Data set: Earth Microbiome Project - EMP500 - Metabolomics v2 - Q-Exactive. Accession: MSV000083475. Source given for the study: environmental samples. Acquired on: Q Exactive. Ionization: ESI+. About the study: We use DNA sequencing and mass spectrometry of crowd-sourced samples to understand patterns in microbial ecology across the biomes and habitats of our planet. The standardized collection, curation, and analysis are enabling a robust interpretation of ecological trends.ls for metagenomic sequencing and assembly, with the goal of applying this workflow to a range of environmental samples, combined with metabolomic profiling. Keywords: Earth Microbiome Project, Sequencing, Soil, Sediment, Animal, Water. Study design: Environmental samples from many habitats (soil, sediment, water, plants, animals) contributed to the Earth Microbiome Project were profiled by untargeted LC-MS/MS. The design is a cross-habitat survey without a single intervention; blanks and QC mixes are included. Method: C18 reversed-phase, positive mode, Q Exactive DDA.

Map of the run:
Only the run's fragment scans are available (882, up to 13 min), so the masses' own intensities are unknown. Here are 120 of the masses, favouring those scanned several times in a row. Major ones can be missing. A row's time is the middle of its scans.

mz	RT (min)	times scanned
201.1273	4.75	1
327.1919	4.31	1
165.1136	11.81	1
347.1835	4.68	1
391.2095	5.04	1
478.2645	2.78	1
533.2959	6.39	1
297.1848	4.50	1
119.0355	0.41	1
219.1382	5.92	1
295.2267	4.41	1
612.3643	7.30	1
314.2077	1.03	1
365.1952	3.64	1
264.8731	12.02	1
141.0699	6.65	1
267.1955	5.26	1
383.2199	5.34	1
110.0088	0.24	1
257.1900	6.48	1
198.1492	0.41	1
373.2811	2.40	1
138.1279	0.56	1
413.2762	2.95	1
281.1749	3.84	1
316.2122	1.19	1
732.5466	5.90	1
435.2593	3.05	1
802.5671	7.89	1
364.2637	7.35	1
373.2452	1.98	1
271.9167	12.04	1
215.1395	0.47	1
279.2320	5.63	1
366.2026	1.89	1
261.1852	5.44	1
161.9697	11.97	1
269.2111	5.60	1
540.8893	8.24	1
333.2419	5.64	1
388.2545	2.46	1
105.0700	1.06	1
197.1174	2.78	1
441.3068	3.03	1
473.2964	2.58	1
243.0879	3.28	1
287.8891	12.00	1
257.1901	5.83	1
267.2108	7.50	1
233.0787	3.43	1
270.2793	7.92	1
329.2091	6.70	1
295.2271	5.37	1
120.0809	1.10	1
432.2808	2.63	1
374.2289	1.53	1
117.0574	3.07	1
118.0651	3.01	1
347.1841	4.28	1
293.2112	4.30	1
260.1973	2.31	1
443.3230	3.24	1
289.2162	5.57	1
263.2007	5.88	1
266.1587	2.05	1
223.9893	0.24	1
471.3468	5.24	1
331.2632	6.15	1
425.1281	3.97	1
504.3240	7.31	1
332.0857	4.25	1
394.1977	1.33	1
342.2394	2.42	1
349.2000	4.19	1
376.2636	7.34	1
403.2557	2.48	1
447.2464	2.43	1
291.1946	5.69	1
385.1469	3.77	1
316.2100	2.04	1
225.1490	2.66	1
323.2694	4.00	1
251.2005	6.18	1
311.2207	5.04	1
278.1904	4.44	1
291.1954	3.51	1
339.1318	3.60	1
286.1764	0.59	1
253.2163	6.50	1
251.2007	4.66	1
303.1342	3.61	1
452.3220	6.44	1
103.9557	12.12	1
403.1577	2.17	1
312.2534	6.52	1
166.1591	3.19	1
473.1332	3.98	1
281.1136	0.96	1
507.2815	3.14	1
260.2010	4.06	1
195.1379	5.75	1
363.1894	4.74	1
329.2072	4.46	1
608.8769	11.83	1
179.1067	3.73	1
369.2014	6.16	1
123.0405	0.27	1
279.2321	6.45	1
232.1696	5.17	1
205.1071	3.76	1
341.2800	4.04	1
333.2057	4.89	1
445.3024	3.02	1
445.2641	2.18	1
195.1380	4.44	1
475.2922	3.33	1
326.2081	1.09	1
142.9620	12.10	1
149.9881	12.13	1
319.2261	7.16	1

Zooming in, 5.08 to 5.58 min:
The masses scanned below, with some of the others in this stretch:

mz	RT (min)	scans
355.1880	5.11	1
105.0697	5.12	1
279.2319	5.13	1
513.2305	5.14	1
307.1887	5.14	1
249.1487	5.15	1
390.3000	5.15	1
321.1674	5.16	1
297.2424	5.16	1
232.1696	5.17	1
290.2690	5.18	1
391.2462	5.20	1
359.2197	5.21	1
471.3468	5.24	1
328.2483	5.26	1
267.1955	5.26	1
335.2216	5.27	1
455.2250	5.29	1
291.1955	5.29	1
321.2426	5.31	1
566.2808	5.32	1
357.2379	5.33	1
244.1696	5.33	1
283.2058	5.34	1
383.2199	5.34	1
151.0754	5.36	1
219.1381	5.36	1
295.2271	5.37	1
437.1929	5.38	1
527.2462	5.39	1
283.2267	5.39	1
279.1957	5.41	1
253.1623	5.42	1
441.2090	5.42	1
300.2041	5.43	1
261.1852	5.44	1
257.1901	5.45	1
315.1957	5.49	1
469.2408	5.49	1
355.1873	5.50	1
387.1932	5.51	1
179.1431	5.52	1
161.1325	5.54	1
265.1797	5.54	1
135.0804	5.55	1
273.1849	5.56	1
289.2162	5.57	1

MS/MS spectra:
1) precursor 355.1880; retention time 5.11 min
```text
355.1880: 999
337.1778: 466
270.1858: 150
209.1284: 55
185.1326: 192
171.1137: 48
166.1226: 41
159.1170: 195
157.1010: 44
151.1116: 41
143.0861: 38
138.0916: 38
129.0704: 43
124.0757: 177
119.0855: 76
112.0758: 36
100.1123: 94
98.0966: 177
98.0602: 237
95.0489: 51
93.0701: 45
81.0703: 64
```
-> Ion formula probably C20H28NaO4+. Confidence 0.69.
Annotated peaks: 81.0703 C6H9+; 93.0701 C7H9+; 95.0489 C6H7O+; 119.0855 C9H11+; 129.0704 C10H9+; 143.0861 C11H11+; 151.1116 C10H15O+; 157.1010 C12H13+ (loss of C8H15NaO4); 159.1170 C12H15+ (loss of C8H13NaO4); 185.1326 C14H17+ (loss of C6H11NaO4); 337.1778 C20H26NaO3+ (loss of H2O); 355.1880 C20H28NaO4+ (precursor)
Structure candidates for C20H28O4 [M+Na]+, most likely first: PGB3 (LMFA03010141), CCC=CCC(O)C=CC1=C(CC=CCCCC(=O)O)C(=O)CC1 (14%); something else (86%)

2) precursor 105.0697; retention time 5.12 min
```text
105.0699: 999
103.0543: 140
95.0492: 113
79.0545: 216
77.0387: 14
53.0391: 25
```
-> Composition C8H9+; not identified further.

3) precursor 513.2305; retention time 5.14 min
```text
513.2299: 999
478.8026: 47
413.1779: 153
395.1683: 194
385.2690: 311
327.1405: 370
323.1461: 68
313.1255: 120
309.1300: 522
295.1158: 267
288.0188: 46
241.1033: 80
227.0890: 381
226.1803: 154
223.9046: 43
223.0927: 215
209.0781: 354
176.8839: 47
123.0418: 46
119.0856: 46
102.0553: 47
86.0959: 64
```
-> By mass alone: 119.0856 C9H11+, 102.0553 C4H8NO2+. Formula: undetermined. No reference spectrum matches.

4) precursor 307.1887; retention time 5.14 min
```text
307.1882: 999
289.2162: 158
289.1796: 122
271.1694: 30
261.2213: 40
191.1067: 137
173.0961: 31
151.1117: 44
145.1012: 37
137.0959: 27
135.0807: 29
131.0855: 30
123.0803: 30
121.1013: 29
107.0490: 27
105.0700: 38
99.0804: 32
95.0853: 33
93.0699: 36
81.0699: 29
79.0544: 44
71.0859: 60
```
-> Ion formula probably C16H28NaO4+. This scan alone may not settle the call. Confidence 0.79.
Annotated peaks: 71.0859 C5H11+; 79.0544 C6H7+; 81.0699 C6H9+; 93.0699 C7H9+; 95.0853 C7H11+; 99.0804 C6H11O+; 105.0700 C8H9+; 107.0490 C7H7O+; 121.1013 C9H13+ (loss of C7H15NaO4); 123.0803 C8H11O+ (loss of C8H17NaO3); 131.0855 C10H11+; 135.0807 C9H11O+; 137.0959 C9H13O+ (loss of C7H15NaO3); 145.1012 C11H13+; 151.1117 C10H15O+ (loss of C6H13NaO3); 307.1882 C16H28NaO4+ (precursor)

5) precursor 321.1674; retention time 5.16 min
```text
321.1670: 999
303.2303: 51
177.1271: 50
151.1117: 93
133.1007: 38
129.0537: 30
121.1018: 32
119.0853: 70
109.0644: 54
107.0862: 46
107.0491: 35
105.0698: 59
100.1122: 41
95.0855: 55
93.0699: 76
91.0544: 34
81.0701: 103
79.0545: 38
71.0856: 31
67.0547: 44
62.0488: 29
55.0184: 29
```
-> C16H26NaO5+; most likely C16H26O5 as [M+Na]+. No structure assigned. This scan alone may not settle the call. Confidence 0.85.
Annotated peaks: 55.0184 C3H3O+; 67.0547 C5H7+; 71.0856 C5H11+; 79.0545 C6H7+; 81.0701 C6H9+; 91.0544 C7H7+; 93.0699 C7H9+; 95.0855 C7H11+; 105.0698 C8H9+; 107.0491 C7H7O+; 107.0862 C8H11+; 109.0644 C7H9O+; 119.0853 C9H11+; 121.1018 C9H13+; 133.1007 C10H13+ (loss of C6H13NaO5); 151.1117 C10H15O+ (loss of C6H11NaO4); 177.1271 C12H17O+ (loss of C4H9NaO4); 321.1670 C16H26NaO5+ (precursor)
Structure candidates for C16H26O5 [M+Na]+, most likely first: CC1CCC2C(C)C(O)OC3OC4(C)CCC1C32COO4 (8%); Artemether, COC1OC2OC3(C)CCC4C(C)CCC(C1C)C24OO3 (5%); something else (87%)

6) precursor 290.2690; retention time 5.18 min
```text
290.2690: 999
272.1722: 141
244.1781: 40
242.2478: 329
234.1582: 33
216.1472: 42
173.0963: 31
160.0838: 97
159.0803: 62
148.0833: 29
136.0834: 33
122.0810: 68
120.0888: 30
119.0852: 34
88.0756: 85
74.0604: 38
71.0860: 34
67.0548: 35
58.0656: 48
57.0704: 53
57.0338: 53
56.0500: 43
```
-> Ion formula probably C16H36NO3+. Confidence 0.66.
Annotated peaks: 56.0500 C3H6N+; 57.0338 C3H5O+; 57.0704 C4H9+; 58.0656 C3H8N+; 67.0548 C5H7+; 71.0860 C5H11+; 74.0604 C3H8NO+; 88.0756 C4H10NO+; 119.0852 C9H11+; 122.0810 C4H12NO3+ (loss of C12H24); 242.2478 C15H32NO+ (loss of CH4O2); 290.2690 C16H36NO3+ (precursor)

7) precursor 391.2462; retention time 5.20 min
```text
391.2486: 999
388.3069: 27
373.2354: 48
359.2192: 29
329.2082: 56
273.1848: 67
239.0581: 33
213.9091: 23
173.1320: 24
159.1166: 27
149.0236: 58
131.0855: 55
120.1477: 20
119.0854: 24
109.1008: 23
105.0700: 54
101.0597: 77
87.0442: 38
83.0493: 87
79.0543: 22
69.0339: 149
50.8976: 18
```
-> Precursor loses H2O to 373.2354, CH4O to 359.2192. By mass alone: 173.1320 C13H17+, 159.1166 C12H15+, 131.0855 C10H11+, 119.0854 C9H11+, 109.1008 C8H13+, 105.0700 C8H9+, 101.0597 C5H9O2+, 87.0442 C4H7O2+, 83.0493 C5H7O+, 79.0543 C6H7+, 69.0339 C4H5O+. Candidate ion formulas, none certain: C21H36NaO5+ 0.31. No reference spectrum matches.

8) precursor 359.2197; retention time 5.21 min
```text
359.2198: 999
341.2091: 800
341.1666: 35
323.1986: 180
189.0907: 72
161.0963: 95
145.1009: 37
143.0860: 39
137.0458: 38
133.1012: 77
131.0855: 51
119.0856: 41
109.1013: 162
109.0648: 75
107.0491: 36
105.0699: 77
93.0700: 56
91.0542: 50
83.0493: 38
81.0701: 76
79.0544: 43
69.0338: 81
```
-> C20H32NaO4+; most likely C20H32O4 as [M+Na]+. No structure assigned. Confidence 1.00.
Annotated peaks: 69.0338 C4H5O+; 79.0544 C6H7+; 81.0701 C6H9+; 83.0493 C5H7O+; 91.0542 C7H7+; 93.0700 C7H9+; 105.0699 C8H9+; 107.0491 C7H7O+; 109.0648 C7H9O+; 109.1013 C8H13+; 119.0856 C9H11+; 131.0855 C10H11+; 133.1012 C10H13+; 143.0860 C11H11+; 145.1009 C11H13+; 161.0963 C11H13O+ (loss of C9H19NaO3); 189.0907 C12H13O2+; 341.2091 C20H30NaO3+ (loss of H2O); 359.2198 C20H32NaO4+ (precursor)
Structure candidates for C20H32O4 [M+Na]+, most likely first: PGB1, CCCCCC(O)C=CC1=C(CCCCCCC(=O)O)C(=O)CC1 (24%); CC(C)=CCCC(=CCCC(C)=CCCC(=CCO)CO)C(=O)O (3%); something else (73%)

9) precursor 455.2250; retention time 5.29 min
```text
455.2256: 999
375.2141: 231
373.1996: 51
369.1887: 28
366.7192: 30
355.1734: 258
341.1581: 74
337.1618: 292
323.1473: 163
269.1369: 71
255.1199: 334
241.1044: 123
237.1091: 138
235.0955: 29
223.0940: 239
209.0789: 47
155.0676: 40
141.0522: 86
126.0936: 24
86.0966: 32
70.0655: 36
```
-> By mass alone: 86.0966 C5H12N+, 70.0655 C4H8N+. Formula: undetermined. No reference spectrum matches.

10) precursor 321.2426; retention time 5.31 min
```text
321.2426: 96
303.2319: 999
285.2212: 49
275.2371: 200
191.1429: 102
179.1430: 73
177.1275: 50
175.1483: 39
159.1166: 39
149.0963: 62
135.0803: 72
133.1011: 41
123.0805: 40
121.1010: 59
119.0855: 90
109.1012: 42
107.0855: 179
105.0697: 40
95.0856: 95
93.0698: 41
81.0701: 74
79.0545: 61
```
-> [M+H]+ of C20H32O3; a weak lead is 12,15-Epoxy-13,14-dimethyloctadeca-12,14,16-trienoic acid, CC=Cc1oc(CCCCCCCCCCC(=O)O)c(C)c1C or something close to it. Confidence 0.56.
Annotated peaks: 79.0545 C6H7+; 81.0701 C6H9+; 93.0698 C7H9+; 95.0856 C7H11+; 107.0855 C8H11+; 109.1012 C8H13+; 119.0855 C9H11+; 121.1010 C9H13+; 123.0805 C8H11O+ (loss of C12H22O2); 133.1011 C10H13+ (loss of C10H20O3); 135.0803 C9H11O+ (loss of C11H22O2); 149.0963 C10H13O+ (loss of C10H20O2); 177.1275 C12H17O+ (loss of C8H16O2); 179.1430 C12H19O+ (loss of C8H14O2); 191.1429 C13H19O+ (loss of C7H14O2); 275.2371 C19H31O+ (loss of CH2O2); 285.2212 C20H29O+ (loss of 2 H2O); 303.2319 C20H31O2+ (loss of H2O); 321.2426 C20H33O3+ (precursor)

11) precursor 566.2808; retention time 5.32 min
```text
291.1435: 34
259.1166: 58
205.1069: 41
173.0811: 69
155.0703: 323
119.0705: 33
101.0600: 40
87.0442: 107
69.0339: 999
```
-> C25H44NO13+; most likely C25H40O13 as [M+NH4]+. No structure assigned. Confidence 0.99.
Annotated peaks: 69.0339 C4H5O+; 87.0442 C4H7O2+; 155.0703 C8H11O3+; 173.0811 C8H13O4+; 205.1069 C9H17O5+
Structure candidates for C25H40O13 [M+NH4]+, most likely first: COC(=O)CC(C)OC(=O)CC(C)OC(=O)CC(C)OC(=O)CC(C)OC(=O)CC(C)OC(=O)CC(C)O (in silico) (20%); something else (80%)

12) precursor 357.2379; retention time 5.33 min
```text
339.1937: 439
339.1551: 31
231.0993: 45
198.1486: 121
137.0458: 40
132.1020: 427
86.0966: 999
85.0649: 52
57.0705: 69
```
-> C18H33N2O5+; most likely C18H32N2O5 as [M+H]+. No structure assigned. Confidence 0.94. Class: Carboxylic acids and derivatives.
Annotated peaks: 57.0705 C4H9+; 85.0649 C5H9O+; 86.0966 C5H12N+; 132.1020 C6H14NO2+; 198.1486 C11H20NO2+ (loss of C7H13NO3)

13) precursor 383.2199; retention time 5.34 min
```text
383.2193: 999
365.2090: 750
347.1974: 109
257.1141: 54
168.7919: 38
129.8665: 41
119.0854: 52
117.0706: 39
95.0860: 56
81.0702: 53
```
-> Tentatively Iloprost, CC#CCC(C)C(O)C=CC1C(O)CC2CC(=CCCCC(=O)O)CC21 (C22H32O4, [M+Na]+). Confidence 0.67.
Annotated peaks: 81.0702 C6H9+; 95.0860 C7H11+; 117.0706 C9H9+; 119.0854 C9H11+; 257.1141 C14H18NaO3+ (loss of C8H14O); 365.2090 C22H30NaO3+ (loss of H2O); 383.2193 C22H32NaO4+ (precursor)
Structure candidates for C22H32O4 [M+Na]+, most likely first: Iloprost, CC#CCC(C)C(O)C=CC1C(O)CC2CC(=CCCCC(=O)O)CC21 (67%); O=C(O)CCCC=C1CC2CC(O)C(C#CC(O)C3CCCCC3)C2C1 (11%); CC#CCC(C)CC=C(O)C1C(O)CC2C=C(CCCCC(=O)O)CC21 (4%); O=C(O)CCCC=C1CC2C1CCC(O)C2C#CCC1(O)CCCCC1 (4%); something else (14%)

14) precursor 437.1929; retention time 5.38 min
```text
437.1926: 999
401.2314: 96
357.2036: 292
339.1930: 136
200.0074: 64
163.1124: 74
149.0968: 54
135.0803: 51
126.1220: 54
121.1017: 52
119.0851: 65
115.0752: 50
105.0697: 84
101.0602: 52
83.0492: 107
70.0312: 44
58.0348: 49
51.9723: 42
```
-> Ion formula probably C24H30NaO6+. This scan alone may not settle the call. Confidence 0.68.
Annotated peaks: 83.0492 C5H7O+; 101.0602 C5H9O2+; 105.0697 C8H9+; 115.0752 C6H11O2+; 119.0851 C9H11+; 121.1017 C9H13+; 135.0803 C9H11O+; 149.0968 C10H13O+; 163.1124 C11H15O+; 200.0074 C9H5NaO4+•; 339.1930 C20H28NaO3+ (loss of C4H2O3); 437.1926 C24H30NaO6+ (precursor)
Structure candidates for C24H30O6 [M+Na]+, most likely first: Eplerenone, COC(=O)C1CC2=CC(=O)CCC2(C)C23OC2CC2(C)C(CCC24CCC(=O)O4)C13 (14%); COC(=O)C1CC2=CC(=O)CCC2(C)C23OC2CC2(C)C(CCC24CC(=O)CO4)C13 (3%); something else (83%)

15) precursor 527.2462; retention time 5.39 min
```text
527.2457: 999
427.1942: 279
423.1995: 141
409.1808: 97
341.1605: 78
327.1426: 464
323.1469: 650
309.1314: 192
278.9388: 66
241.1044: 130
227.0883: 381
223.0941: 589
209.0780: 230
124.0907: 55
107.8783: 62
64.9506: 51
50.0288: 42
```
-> C24H40NaO11+; most likely C24H40O11 as [M+Na]+. No structure assigned. Confidence 0.94.
Annotated peaks: 209.0780 C9H14NaO4+; 223.0941 C10H16NaO4+; 227.0883 C9H16NaO5+; 241.1044 C10H18NaO5+; 309.1314 C14H22NaO6+; 323.1469 C15H24NaO6+; 327.1426 C14H24NaO7+; 341.1605 C17H25O7+ (loss of C7H15NaO4); 423.1995 C20H32NaO8+ (loss of C4H8O3); 427.1942 C19H32NaO9+ (loss of C5H8O2); 527.2457 C24H40NaO11+ (precursor)

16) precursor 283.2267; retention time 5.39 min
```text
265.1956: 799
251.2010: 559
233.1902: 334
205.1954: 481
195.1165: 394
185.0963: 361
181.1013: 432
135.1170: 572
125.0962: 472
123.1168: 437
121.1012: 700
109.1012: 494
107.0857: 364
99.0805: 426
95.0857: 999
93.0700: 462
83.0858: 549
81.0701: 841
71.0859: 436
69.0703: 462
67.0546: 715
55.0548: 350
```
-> Ion formula probably C17H31O3+. Confidence 0.88.
Annotated peaks: 55.0548 C4H7+; 67.0546 C5H7+; 69.0703 C5H9+; 71.0859 C5H11+; 81.0701 C6H9+; 83.0858 C6H11+; 93.0700 C7H9+ (loss of C10H22O3); 95.0857 C7H11+ (loss of C10H20O3); 99.0805 C6H11O+ (loss of C11H20O2); 107.0857 C8H11+ (loss of C9H20O3); 109.1012 C8H13+ (loss of C9H18O3); 121.1012 C9H13+ (loss of C8H18O3); 123.1168 C9H15+ (loss of C8H16O3); 125.0962 C8H13O+ (loss of C9H18O2); 135.1170 C10H15+ (loss of C7H16O3); 205.1954 C15H25+ (loss of C2H6O3); 233.1902 C16H25O+; 251.2010 C16H27O2+ (loss of CH4O)

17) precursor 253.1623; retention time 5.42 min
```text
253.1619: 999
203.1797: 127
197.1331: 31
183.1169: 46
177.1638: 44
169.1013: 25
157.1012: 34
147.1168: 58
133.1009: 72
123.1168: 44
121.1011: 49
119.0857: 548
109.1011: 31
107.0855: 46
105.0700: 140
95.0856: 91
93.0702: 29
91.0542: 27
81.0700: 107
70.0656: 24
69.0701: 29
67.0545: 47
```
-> Ion formula probably C15H25OS+. Confidence 0.58.
Annotated peaks: 67.0545 C5H7+ (loss of C10H18OS); 69.0701 C5H9+ (loss of C10H16OS); 81.0700 C6H9+ (loss of C9H16OS); 91.0542 C7H7+ (loss of C8H18OS); 93.0702 C7H9+ (loss of C8H16OS); 95.0856 C7H11+ (loss of C8H14OS); 105.0700 C8H9+ (loss of C7H16OS); 107.0855 C8H11+ (loss of C7H14OS); 109.1011 C8H13+ (loss of C7H12OS); 119.0857 C9H11+ (loss of C6H14OS); 121.1011 C9H13+ (loss of C6H12OS); 123.1168 C9H15+ (loss of C6H10OS); 133.1009 C10H13+ (loss of C5H12OS); 147.1168 C11H15+ (loss of C4H10OS); 157.1012 C12H13+; 177.1638 C13H21+ (loss of C2H4OS); 203.1797 C15H23+ (loss of H2OS); 253.1619 C15H25OS+ (precursor)

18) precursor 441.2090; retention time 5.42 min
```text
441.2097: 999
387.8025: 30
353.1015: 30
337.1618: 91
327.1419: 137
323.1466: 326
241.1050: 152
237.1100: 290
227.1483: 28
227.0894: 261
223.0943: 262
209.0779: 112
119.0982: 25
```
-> C20H34NaO9+; most likely C20H34O9 as [M+Na]+. No structure assigned. Confidence 0.99.
Annotated peaks: 209.0779 C9H14NaO4+; 223.0943 C10H16NaO4+; 227.0894 C9H16NaO5+; 237.1100 C11H18NaO4+; 241.1050 C10H18NaO5+; 323.1466 C15H24NaO6+ (loss of C5H10O3); 327.1419 C14H24NaO7+ (loss of C6H10O2); 337.1618 C16H26NaO6+ (loss of C4H8O3); 441.2097 C20H34NaO9+ (precursor)

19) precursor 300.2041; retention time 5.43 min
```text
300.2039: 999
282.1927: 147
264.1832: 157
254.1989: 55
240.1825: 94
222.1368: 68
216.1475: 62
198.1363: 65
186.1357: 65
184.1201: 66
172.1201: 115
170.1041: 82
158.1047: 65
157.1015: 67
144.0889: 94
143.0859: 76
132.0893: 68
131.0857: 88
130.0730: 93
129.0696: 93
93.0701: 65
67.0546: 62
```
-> Composition C20H27O2+; not identified further. The selected precursor is its M+1 isotope peak.

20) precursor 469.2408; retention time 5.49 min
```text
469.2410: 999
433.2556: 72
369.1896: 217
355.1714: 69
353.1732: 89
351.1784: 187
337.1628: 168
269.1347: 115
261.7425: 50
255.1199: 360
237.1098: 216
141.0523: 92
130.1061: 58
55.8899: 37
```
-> C22H38NaO9+; most likely C22H38O9 as [M+Na]+. No structure assigned. Confidence 0.95.
Annotated peaks: 141.0523 C5H10NaO3+; 237.1098 C11H18NaO4+; 255.1199 C11H20NaO5+; 337.1628 C16H26NaO6+ (loss of C6H12O3); 351.1784 C17H28NaO6+ (loss of C5H10O3); 369.1896 C17H30NaO7+ (loss of C5H8O2); 469.2410 C22H38NaO9+ (precursor)

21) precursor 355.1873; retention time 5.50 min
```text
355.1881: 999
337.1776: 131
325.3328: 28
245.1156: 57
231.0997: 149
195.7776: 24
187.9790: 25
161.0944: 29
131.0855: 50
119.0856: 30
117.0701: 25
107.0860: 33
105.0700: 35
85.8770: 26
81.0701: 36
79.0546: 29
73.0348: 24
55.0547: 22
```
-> Ion formula probably C20H28NaO4+. This scan alone may not settle the call. Confidence 0.66.
Annotated peaks: 55.0547 C4H7+; 79.0546 C6H7+; 81.0701 C6H9+; 105.0700 C8H9+; 107.0860 C8H11+; 117.0701 C9H9+; 119.0856 C9H11+; 131.0855 C10H11+; 161.0944 C9H14NaO+ (loss of C11H14O3); 231.0997 C12H16NaO3+ (loss of C8H12O); 245.1156 C13H18NaO3+ (loss of C7H10O); 337.1776 C20H26NaO3+ (loss of H2O); 355.1881 C20H28NaO4+ (precursor)

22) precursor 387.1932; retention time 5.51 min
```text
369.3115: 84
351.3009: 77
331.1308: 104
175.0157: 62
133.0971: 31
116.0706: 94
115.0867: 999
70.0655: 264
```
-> Precursor loses C4H8 to 331.1308. By mass alone: 116.0706 C5H10NO2+, 115.0867 C5H11N2O+, 70.0655 C4H8N+. Formula: undetermined. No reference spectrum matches.

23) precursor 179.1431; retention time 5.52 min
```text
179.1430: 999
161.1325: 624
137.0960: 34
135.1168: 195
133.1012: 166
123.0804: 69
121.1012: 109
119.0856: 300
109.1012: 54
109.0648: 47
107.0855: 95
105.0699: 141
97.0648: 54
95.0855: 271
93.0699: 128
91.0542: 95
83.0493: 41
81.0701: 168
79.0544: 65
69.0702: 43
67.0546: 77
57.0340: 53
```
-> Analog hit: 10-Hydroxydecanoic acid | O=C(O)CCCCCCCCCO | [M+H-2H2O]+ | delta +26.0157 | +C2H2. That gives C12H19O+. Likely change: C2H2 more (two carbons and a double bond). The formula is firmer than the structure.
Annotated peaks: 57.0340 C3H5O+ (loss of C9H14); 67.0546 C5H7+ (loss of C7H12O); 69.0702 C5H9+ (loss of C7H10O); 79.0544 C6H7+ (loss of C6H12O); 81.0701 C6H9+ (loss of C6H10O); 83.0493 C5H7O+ (loss of C7H12); 91.0542 C7H7+ (loss of C5H12O); 93.0699 C7H9+ (loss of C5H10O); 95.0855 C7H11+ (loss of C5H8O); 97.0648 C6H9O+ (loss of C6H10); 105.0699 C8H9+ (loss of C4H10O); 107.0855 C8H11+ (loss of C4H8O); 109.0648 C7H9O+ (loss of C5H10); 109.1012 C8H13+ (loss of C4H6O); 119.0856 C9H11+ (loss of C3H8O); 121.1012 C9H13+ (loss of C3H6O); 123.0804 C8H11O+ (loss of C4H8); 133.1012 C10H13+ (loss of C2H6O); 135.1168 C10H15+ (loss of C2H4O); 137.0960 C9H13O+ (loss of C3H6); 161.1325 C12H17+ (loss of H2O); 179.1430 C12H19O+ (precursor)

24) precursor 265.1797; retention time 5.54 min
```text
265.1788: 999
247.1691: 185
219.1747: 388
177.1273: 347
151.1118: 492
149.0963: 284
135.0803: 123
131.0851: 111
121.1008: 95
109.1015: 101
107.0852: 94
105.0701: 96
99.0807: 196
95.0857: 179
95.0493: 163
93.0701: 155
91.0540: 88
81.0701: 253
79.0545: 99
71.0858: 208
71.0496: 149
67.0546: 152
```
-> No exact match. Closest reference: FA 18:3;O ([M+H]+ 295.2268), shifted by -30.0470 (-C2H6). Likely C16H24O3, observed as [M+H]+. The formula is firmer than the structure.
Annotated peaks: 67.0546 C5H7+ (loss of C11H18O3); 71.0858 C5H11+ (loss of C11H14O3); 79.0545 C6H7+ (loss of C10H18O3); 81.0701 C6H9+ (loss of C10H16O3); 91.0540 C7H7+ (loss of C9H18O3); 93.0701 C7H9+ (loss of C9H16O3); 95.0493 C6H7O+ (loss of C10H18O2); 95.0857 C7H11+ (loss of C9H14O3); 99.0807 C6H11O+ (loss of C10H14O2); 105.0701 C8H9+ (loss of C8H16O3); 107.0852 C8H11+ (loss of C8H14O3); 109.1015 C8H13+ (loss of C8H12O3); 121.1008 C9H13+ (loss of C7H12O3); 131.0851 C10H11+ (loss of C6H14O3); 135.0803 C9H11O+ (loss of C7H14O2); 149.0963 C10H13O+ (loss of C6H12O2); 151.1118 C10H15O+ (loss of C6H10O2); 219.1747 C15H23O+ (loss of CH2O2); 247.1691 C16H23O2+ (loss of H2O); 265.1788 C16H25O3+ (precursor)

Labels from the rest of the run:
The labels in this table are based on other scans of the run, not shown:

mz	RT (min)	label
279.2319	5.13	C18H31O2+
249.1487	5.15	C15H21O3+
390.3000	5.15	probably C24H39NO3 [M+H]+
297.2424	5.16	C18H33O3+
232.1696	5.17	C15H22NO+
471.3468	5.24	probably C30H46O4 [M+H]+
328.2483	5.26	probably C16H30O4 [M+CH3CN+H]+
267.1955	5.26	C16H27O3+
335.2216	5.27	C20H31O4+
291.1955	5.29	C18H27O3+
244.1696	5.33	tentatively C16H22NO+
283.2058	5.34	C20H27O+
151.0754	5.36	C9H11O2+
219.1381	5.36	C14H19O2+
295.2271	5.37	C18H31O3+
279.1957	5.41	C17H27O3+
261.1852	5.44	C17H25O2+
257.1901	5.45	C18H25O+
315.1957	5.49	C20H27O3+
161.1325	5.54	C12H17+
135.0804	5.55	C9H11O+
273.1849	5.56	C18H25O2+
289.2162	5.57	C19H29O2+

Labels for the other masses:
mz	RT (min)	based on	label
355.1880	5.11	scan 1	tentatively C20H28NaO4+
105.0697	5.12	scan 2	probably C8H9+
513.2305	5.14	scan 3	unknown
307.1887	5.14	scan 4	tentatively C16H28NaO4+
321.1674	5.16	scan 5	probably C16H26O5 [M+Na]+
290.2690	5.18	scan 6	tentatively C16H36NO3+
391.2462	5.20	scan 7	unknown
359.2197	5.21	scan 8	probably C20H32O4 [M+Na]+
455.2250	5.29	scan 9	unknown
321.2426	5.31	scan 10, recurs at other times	tentatively 12,15-Epoxy-13,14-dimethyloctadeca-12,14,16-trienoic acid or an isomer, C20H32O3 [M+H]+ (perhaps background, or a peak's tail)
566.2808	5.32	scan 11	probably C25H40O13 [M+NH4]+
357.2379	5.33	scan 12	probably C18H32N2O5 [M+H]+
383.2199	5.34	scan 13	tentatively Iloprost, C22H32O4 [M+Na]+
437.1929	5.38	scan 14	tentatively C24H30NaO6+
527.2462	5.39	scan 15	probably C24H40O11 [M+Na]+
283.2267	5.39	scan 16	tentatively C17H31O3+
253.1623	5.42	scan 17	tentatively C15H25OS+
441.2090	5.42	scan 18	probably C20H34O9 [M+Na]+
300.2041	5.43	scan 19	perhaps an isotope peak of C20H27O2+
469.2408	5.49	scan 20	probably C22H38O9 [M+Na]+
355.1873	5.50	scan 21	tentatively C20H28NaO4+
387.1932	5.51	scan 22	unknown
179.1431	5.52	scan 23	C12H19O+
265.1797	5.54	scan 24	probably C16H24O3 [M+H]+